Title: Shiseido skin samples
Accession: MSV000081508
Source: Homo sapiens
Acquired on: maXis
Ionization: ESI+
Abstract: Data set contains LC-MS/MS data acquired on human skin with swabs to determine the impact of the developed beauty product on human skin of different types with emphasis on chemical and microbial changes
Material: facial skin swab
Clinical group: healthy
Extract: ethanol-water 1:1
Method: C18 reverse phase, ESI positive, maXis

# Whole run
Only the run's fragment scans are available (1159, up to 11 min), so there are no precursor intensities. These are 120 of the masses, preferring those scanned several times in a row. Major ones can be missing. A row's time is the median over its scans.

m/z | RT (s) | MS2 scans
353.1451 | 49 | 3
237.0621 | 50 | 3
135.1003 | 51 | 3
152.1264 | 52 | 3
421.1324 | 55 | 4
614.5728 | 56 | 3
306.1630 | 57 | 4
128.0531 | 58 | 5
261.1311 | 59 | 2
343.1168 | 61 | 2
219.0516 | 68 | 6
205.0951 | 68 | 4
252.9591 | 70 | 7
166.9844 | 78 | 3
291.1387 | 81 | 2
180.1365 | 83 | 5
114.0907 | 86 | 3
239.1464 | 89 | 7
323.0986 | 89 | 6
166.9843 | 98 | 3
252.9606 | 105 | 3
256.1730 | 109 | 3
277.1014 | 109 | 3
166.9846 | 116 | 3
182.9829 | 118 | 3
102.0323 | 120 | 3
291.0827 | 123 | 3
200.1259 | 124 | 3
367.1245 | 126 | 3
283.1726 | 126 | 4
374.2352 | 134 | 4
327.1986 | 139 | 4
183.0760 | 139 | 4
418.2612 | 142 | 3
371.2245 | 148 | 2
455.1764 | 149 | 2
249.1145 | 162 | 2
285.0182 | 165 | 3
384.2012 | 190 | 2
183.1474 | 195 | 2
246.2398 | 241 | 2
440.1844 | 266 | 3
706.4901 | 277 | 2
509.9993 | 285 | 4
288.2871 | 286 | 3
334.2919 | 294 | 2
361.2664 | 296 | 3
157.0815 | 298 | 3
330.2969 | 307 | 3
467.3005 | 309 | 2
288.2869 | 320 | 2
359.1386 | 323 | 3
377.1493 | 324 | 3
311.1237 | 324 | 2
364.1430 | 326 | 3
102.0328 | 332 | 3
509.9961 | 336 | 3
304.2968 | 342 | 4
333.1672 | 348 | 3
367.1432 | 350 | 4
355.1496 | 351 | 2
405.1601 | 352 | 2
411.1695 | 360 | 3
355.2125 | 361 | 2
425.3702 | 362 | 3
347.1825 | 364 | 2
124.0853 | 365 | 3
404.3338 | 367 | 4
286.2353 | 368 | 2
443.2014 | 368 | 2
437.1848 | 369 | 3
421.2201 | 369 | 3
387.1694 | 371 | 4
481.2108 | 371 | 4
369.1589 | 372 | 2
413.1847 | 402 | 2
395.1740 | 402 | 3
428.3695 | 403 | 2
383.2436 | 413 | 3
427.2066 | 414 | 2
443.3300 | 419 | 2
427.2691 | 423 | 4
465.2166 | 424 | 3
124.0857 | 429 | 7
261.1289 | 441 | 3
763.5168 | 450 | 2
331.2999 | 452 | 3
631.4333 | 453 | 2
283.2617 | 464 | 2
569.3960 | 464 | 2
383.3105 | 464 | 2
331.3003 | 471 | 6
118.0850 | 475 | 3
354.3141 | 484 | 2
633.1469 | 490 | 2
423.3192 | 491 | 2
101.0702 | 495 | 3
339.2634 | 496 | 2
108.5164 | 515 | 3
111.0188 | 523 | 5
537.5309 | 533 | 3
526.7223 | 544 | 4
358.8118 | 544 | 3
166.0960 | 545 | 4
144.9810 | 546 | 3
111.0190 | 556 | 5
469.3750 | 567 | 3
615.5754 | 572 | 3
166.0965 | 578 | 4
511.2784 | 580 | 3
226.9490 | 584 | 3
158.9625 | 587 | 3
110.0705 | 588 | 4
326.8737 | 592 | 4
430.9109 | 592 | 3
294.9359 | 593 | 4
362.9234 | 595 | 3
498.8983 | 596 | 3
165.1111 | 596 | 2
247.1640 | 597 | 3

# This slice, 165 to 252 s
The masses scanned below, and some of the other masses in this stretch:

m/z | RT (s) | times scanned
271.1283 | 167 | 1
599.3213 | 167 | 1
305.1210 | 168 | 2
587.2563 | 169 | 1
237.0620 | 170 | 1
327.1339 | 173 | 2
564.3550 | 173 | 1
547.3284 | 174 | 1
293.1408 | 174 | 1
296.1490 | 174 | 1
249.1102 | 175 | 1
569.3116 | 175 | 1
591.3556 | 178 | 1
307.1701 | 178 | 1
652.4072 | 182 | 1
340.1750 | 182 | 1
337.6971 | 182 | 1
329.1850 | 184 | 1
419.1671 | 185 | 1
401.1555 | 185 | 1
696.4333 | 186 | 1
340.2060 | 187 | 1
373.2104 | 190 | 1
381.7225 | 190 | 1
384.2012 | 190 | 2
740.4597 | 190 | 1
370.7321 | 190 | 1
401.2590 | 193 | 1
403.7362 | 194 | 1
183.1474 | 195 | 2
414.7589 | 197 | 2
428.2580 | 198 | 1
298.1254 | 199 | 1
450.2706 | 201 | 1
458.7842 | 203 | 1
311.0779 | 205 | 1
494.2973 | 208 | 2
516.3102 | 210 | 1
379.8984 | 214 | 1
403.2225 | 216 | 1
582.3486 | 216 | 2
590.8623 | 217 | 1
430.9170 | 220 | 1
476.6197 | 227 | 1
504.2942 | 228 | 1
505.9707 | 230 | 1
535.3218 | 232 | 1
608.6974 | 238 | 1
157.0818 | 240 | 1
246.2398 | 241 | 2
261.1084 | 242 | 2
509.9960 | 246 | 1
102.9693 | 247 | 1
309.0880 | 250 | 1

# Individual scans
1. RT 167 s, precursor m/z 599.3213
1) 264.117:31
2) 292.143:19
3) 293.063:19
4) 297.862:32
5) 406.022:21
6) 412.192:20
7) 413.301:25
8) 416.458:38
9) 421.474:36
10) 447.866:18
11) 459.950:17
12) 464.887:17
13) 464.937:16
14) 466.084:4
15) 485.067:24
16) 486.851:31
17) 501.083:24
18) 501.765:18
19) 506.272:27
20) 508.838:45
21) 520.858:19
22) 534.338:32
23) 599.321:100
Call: Tentative composition C25H52NaO14+. This ion alone may not settle the call. Much of the strong signal is not assigned to this ion.

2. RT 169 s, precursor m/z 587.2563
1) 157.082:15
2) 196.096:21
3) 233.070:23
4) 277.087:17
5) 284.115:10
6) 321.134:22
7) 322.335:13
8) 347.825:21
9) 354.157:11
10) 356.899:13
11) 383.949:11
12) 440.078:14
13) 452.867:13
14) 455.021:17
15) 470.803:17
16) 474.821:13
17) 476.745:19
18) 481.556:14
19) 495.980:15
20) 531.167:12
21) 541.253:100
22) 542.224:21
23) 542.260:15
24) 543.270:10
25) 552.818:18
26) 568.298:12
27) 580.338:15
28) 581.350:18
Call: Mass differences fit CO2 to 543.270, CH2O2 to 541.253.

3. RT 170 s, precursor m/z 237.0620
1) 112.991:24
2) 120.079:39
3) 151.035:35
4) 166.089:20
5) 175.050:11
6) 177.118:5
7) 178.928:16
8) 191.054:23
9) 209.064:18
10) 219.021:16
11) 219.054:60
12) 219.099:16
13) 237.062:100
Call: Likely metal adduct ion. This scan alone may not settle the call.

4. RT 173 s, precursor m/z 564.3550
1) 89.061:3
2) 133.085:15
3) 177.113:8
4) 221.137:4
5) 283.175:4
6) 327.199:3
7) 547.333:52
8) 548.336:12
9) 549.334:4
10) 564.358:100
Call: Likely dodecaethylene glycol, OCCOCCOCCOCCOCCOCCOCCOCCOCCOCCOCCOCCO (C24H50O13, [M+NH4]+). Likely class: Organooxygen compounds.
Peak formulas, by exact mass: 89.061 C4H9O2+; 133.085 C6H13O3+; 177.113 C8H17O4+; 221.137 C10H21O5+; 283.175 C12H27O7+; 327.199 C14H31O8+; 547.333 C24H51O13+ loss of NH3; 564.358 C24H54NO13+ precursor
Possible structures for C24H50O13 [M+NH4]+ (probability): dodecaethylene glycol, OCCOCCOCCOCCOCCOCCOCCOCCOCCOCCOCCOCCO: 81%; something else: 19%

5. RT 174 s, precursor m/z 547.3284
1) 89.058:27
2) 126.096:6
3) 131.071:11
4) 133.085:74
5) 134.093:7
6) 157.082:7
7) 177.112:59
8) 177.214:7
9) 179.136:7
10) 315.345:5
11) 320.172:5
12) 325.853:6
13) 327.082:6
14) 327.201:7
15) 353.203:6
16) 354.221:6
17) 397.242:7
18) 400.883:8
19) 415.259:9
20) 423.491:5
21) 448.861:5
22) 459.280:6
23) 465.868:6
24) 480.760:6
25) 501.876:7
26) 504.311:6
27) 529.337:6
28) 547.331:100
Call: Appears at about the same time as scan 4, and the two masses fit one molecule, C24H50O13, as [M+NH4]+ there and [M+H]+ here. Likely dodecaethylene glycol, OCCOCCOCCOCCOCCOCCOCCOCCOCCOCCOCCOCCO (C24H50O13, [M+H]+).
Peak formulas, by exact mass: 89.058 C4H9O2+; 131.071 C6H11O3+; 133.085 C6H13O3+; 177.112 C8H17O4+; 327.201 C14H31O8+; 397.242 C18H37O9+; 415.259 C18H39O10+; 459.280 C20H43O11+ loss of C4H8O2; 547.331 C24H51O13+ precursor
Possible structures for C24H50O13 [M+H]+ (probability): dodecaethylene glycol, OCCOCCOCCOCCOCCOCCOCCOCCOCCOCCOCCOCCO: 79%; something else: 21%

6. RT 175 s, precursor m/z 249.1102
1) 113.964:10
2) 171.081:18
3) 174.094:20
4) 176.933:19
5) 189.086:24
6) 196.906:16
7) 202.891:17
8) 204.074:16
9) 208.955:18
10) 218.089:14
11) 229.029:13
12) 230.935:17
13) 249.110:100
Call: Tentative composition C14H17O4+. This scan alone may not settle the call. Much of the strong signal is not assigned to this ion.

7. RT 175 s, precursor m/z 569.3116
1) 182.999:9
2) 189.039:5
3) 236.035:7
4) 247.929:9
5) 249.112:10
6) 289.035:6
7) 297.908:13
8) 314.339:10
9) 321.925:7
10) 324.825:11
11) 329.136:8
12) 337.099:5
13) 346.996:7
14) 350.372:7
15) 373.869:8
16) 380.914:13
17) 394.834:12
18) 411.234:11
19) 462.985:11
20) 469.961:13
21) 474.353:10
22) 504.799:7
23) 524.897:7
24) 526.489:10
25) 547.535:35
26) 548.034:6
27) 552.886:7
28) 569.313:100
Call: Elutes with scan 4, and together they fit one molecule, C24H50O13, as [M+NH4]+ there and [M+Na]+ here. So this ion is probably C24H50NaO13+.

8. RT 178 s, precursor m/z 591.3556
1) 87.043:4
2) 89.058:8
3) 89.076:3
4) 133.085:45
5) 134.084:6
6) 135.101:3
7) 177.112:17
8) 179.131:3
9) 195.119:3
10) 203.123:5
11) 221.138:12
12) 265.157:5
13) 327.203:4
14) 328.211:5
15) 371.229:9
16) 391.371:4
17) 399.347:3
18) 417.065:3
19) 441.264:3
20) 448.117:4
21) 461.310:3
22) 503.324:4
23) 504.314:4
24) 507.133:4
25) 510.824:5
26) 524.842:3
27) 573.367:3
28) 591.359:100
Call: Likely HO-PEG13-OH, OCCOCCOCCOCCOCCOCCOCCOCCOCCOCCOCCOCCOCCO (C26H54O14, [M+H]+). Likely class: Organooxygen compounds.
Peak formulas, by exact mass: 87.043 C4H7O2+; 89.058 C4H9O2+; 133.085 C6H13O3+; 135.101 C6H15O3+; 177.112 C8H17O4+; 221.138 C10H21O5+; 265.157 C19H21O+; 327.203 C14H31O8+; 371.229 C16H35O9+; 399.347 C24H47O4+; 461.310 C24H45O8+; 591.359 C26H55O14+ precursor
Possible structures for C26H54O14 [M+H]+ (probability): HO-PEG13-OH, OCCOCCOCCOCCOCCOCCOCCOCCOCCOCCOCCOCCOCCO: 85%; something else: 15%

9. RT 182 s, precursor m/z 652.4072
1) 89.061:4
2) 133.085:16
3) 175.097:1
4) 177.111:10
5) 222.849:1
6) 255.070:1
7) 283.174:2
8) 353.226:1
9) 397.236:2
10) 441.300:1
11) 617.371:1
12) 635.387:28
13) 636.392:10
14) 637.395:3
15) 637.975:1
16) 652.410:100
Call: Likely HO-PEG14-OH, OCCOCCOCCOCCOCCOCCOCCOCCOCCOCCOCCOCCOCCOCCO (C28H58O15, [M+NH4]+). Likely class: Organooxygen compounds.
Peak formulas, by exact mass: 89.061 C4H9O2+; 133.085 C6H13O3+; 175.097 C8H15O4+; 177.111 C8H17O4+; 255.070 C8H15O9+; 283.174 C12H27O7+; 353.226 C27H29+; 617.371 C28H57O14+ loss of H2O + NH3; 635.387 C28H59O15+ loss of NH3; 652.410 C28H62NO15+ precursor
Possible structures for C28H58O15 [M+NH4]+ (probability): HO-PEG14-OH, OCCOCCOCCOCCOCCOCCOCCOCCOCCOCCOCCOCCOCCOCCO: 78%; something else: 22%

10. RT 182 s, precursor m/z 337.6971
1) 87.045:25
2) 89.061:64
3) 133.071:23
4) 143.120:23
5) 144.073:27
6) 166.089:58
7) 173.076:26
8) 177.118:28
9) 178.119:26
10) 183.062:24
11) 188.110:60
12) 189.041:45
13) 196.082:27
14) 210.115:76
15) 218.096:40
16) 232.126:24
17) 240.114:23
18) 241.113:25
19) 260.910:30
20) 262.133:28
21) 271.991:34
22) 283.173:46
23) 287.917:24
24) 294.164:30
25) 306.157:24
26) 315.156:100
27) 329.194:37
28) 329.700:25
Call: Fragments with one fitting formula: 89.061 C4H9O2+, 87.045 C4H7O2+.

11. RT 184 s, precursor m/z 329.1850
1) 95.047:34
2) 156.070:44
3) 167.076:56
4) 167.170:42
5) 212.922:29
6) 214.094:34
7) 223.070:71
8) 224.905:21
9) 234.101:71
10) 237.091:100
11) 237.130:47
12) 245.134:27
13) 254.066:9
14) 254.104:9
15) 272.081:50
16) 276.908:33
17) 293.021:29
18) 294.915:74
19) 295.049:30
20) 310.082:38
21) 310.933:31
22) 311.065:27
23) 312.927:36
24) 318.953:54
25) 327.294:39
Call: Tentative composition C19H25N2O3+. This scan alone may not settle the call. Much of the strong signal is not assigned to this ion.

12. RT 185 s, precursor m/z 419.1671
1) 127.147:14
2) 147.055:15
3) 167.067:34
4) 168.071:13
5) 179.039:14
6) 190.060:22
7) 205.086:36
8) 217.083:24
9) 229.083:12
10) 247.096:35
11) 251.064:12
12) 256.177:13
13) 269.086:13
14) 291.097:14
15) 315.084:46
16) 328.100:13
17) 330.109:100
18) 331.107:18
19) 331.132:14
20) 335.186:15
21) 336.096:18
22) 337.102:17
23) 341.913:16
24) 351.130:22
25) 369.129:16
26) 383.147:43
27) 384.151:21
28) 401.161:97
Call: Tentatively syringaresinol, COc1cc(C2OCC3C(c4cc(OC)c(O)c(OC)c4)OCC23)cc(OC)c1O (C22H26O8, [M+H]+). Much of the strong signal is not assigned to this ion.

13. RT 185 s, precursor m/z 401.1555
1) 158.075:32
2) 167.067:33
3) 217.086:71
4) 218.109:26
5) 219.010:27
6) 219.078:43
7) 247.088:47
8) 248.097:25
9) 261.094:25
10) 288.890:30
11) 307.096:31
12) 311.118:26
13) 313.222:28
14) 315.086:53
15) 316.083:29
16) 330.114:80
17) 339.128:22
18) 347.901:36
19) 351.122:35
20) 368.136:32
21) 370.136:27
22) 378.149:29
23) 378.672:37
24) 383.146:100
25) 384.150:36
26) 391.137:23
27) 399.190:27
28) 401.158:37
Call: Tentative composition C22H25O7+. This scan alone may not settle the call. Much of the strong signal is not assigned to this ion.

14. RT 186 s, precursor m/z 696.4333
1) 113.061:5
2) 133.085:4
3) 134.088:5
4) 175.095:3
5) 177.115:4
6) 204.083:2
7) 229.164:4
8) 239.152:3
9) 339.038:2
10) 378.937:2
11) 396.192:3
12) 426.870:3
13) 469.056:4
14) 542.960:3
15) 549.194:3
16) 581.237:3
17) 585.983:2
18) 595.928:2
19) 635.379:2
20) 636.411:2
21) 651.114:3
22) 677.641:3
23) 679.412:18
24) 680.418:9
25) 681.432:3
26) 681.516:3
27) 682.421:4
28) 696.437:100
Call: Tentative composition C30H66NO16+. This scan alone may not settle the call.

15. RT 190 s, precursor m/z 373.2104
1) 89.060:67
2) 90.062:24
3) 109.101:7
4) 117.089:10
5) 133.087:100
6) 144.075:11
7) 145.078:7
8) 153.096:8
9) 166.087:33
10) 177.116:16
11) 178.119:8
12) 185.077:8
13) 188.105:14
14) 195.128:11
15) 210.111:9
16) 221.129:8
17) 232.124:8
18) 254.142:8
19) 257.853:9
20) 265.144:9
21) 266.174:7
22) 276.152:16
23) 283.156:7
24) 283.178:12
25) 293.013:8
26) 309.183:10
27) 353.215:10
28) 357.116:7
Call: Tentative composition C15H33O10+. This scan alone may not settle the call.
Peak formulas, by exact mass: 89.060 C4H9O2+; 109.101 C8H13+; 133.087 C6H13O3+; 283.156 C15H23O5+; 283.178 C12H27O7+ loss of C3H6O3

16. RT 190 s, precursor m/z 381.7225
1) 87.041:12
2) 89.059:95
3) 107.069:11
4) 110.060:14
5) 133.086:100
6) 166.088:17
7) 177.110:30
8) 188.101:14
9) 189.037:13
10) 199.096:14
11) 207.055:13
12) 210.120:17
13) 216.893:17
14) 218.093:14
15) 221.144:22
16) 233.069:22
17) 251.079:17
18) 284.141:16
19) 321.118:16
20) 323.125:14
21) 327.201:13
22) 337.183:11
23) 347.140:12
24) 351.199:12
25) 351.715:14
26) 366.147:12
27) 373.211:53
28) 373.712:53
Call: Fragments with one fitting formula: 107.069 C4H11O3+, 89.059 C4H9O2+.

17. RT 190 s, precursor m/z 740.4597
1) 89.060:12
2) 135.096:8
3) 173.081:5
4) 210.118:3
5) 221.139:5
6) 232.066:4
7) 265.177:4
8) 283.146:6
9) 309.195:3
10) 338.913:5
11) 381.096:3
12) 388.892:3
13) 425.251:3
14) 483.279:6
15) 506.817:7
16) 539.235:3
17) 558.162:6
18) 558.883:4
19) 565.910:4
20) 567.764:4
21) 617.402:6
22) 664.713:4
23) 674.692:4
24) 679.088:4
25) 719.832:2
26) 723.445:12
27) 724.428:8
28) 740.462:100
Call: Tentative composition C32H70NO17+. This scan alone may not settle the call.

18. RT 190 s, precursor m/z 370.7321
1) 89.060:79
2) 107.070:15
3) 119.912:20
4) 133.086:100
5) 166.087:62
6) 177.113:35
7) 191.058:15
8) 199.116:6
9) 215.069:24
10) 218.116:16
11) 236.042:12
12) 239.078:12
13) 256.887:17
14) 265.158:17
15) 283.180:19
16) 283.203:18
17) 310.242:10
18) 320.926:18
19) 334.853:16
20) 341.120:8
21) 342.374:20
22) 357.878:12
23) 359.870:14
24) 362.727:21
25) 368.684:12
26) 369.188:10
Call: Fragments with one fitting formula: 107.070 C4H11O3+, 89.060 C4H9O2+.

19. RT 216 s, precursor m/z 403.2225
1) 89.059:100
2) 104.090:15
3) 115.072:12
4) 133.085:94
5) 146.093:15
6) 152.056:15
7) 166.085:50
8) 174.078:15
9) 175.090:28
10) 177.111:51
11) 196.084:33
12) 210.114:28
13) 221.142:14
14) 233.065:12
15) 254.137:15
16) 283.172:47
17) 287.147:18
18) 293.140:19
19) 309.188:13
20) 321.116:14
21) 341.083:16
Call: Fragments with one fitting formula: 89.059 C4H9O2+. Candidate ion formulas, none certain: C22H31N2O5+, score 0.15.

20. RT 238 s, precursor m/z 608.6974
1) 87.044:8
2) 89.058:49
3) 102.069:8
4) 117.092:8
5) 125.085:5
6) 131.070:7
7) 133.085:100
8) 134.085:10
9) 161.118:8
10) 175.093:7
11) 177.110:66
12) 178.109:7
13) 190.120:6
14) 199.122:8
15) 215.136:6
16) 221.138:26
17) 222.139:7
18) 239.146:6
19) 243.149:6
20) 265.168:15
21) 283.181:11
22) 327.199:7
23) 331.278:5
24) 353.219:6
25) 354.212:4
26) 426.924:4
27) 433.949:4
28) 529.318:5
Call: Fragments with one fitting formula: 89.058 C4H9O2+, 87.044 C4H7O2+.

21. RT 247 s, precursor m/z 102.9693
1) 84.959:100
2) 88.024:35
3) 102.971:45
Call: Likely inorganic or metal-containing ion. This scan alone may not settle the call.

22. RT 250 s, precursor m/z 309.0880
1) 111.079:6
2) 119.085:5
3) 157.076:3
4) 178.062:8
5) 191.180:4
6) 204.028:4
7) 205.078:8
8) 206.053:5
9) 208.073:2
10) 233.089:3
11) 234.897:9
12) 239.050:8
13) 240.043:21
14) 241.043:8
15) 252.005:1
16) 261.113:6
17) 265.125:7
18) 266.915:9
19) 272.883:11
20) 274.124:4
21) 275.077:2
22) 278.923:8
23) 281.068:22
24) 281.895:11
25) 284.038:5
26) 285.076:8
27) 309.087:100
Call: Tentatively alprazolam, Cc1nnc2n1-c1ccc(Cl)cc1C(c1ccccc1)=NC2 (C17H13ClN4, [M+H]+).

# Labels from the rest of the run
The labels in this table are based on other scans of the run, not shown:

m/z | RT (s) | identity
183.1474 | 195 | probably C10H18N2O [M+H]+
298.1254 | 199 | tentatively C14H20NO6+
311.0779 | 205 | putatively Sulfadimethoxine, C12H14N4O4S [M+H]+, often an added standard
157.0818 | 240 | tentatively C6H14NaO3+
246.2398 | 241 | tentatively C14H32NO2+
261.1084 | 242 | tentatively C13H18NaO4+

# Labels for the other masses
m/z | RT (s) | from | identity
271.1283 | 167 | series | likely an ethoxylated polymer, in a series with steps of C2H4O
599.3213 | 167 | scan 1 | tentatively C25H52NaO14+ (the spectrum may be mixed)
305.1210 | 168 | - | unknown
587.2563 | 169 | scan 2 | unknown
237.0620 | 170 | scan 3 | probably a metal adduct ion
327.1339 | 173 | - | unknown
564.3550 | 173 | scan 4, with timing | probably [M+NH4]+ of the molecule that gives 547.3284 (likely dodecaethylene glycol), usually a lab contaminant
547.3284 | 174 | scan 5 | likely dodecaethylene glycol, C24H50O13 [M+H]+, usually a lab contaminant
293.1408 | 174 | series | likely an ethoxylated polymer, in a series with steps of C2H4O
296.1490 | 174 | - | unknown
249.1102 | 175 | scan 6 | tentatively C14H17O4+ (the spectrum may be mixed)
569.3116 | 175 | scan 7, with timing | probably [M+Na]+ of the molecule that gives 547.3284 (likely dodecaethylene glycol), usually a lab contaminant
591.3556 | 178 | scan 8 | likely HO-PEG13-OH, C26H54O14 [M+H]+, usually a lab contaminant
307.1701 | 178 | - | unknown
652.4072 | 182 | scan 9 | likely HO-PEG14-OH, C28H58O15 [M+NH4]+, usually a lab contaminant
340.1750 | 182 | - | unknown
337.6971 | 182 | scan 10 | unknown
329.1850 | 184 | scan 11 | tentatively C19H25N2O3+ (the spectrum may be mixed)
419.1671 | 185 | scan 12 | tentatively syringaresinol, C22H26O8 [M+H]+ (the spectrum may be mixed)
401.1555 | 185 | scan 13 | tentatively C22H25O7+ (the spectrum may be mixed)
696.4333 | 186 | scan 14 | tentatively C30H66NO16+, in a PEG-type series, so probably a contaminant
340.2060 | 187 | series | likely an ethoxylated polymer, in a series with steps of C2H4O
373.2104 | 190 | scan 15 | tentatively C15H33O10+
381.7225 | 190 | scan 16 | unknown
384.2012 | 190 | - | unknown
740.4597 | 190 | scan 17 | tentatively C32H70NO17+, in a PEG-type series, so probably a contaminant
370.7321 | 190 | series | likely an ethoxylated polymer, in a series with steps of C2H4O
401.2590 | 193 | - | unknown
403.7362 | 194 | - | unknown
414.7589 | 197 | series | likely an ethoxylated polymer, in a series with steps of C2H4O
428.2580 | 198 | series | likely an ethoxylated polymer, in a series with steps of C2H4O
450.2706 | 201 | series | likely an ethoxylated polymer, in a series with steps of C2H4O
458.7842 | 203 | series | likely an ethoxylated polymer, in a series with steps of C2H4O
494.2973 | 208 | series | likely an ethoxylated polymer, in a series with steps of C2H4O
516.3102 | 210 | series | likely an ethoxylated polymer, in a series with steps of C2H4O
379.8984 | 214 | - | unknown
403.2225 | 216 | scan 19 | unknown
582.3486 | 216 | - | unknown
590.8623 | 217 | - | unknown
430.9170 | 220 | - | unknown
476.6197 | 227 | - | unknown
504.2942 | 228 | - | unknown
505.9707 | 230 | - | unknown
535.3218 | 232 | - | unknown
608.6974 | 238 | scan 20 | unknown
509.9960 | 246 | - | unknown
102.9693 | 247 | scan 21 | probably an inorganic or metal-containing ion
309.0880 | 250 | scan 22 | tentatively alprazolam, C17H13ClN4 [M+H]+

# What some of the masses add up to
- At 174 s, 3 masses probably come from one molecule, likely dodecaethylene glycol (C24H50O13), usually a lab contaminant: 547.3284 [M+H]+, 569.3116 [M+Na]+ and 564.3550 [M+NH4]+.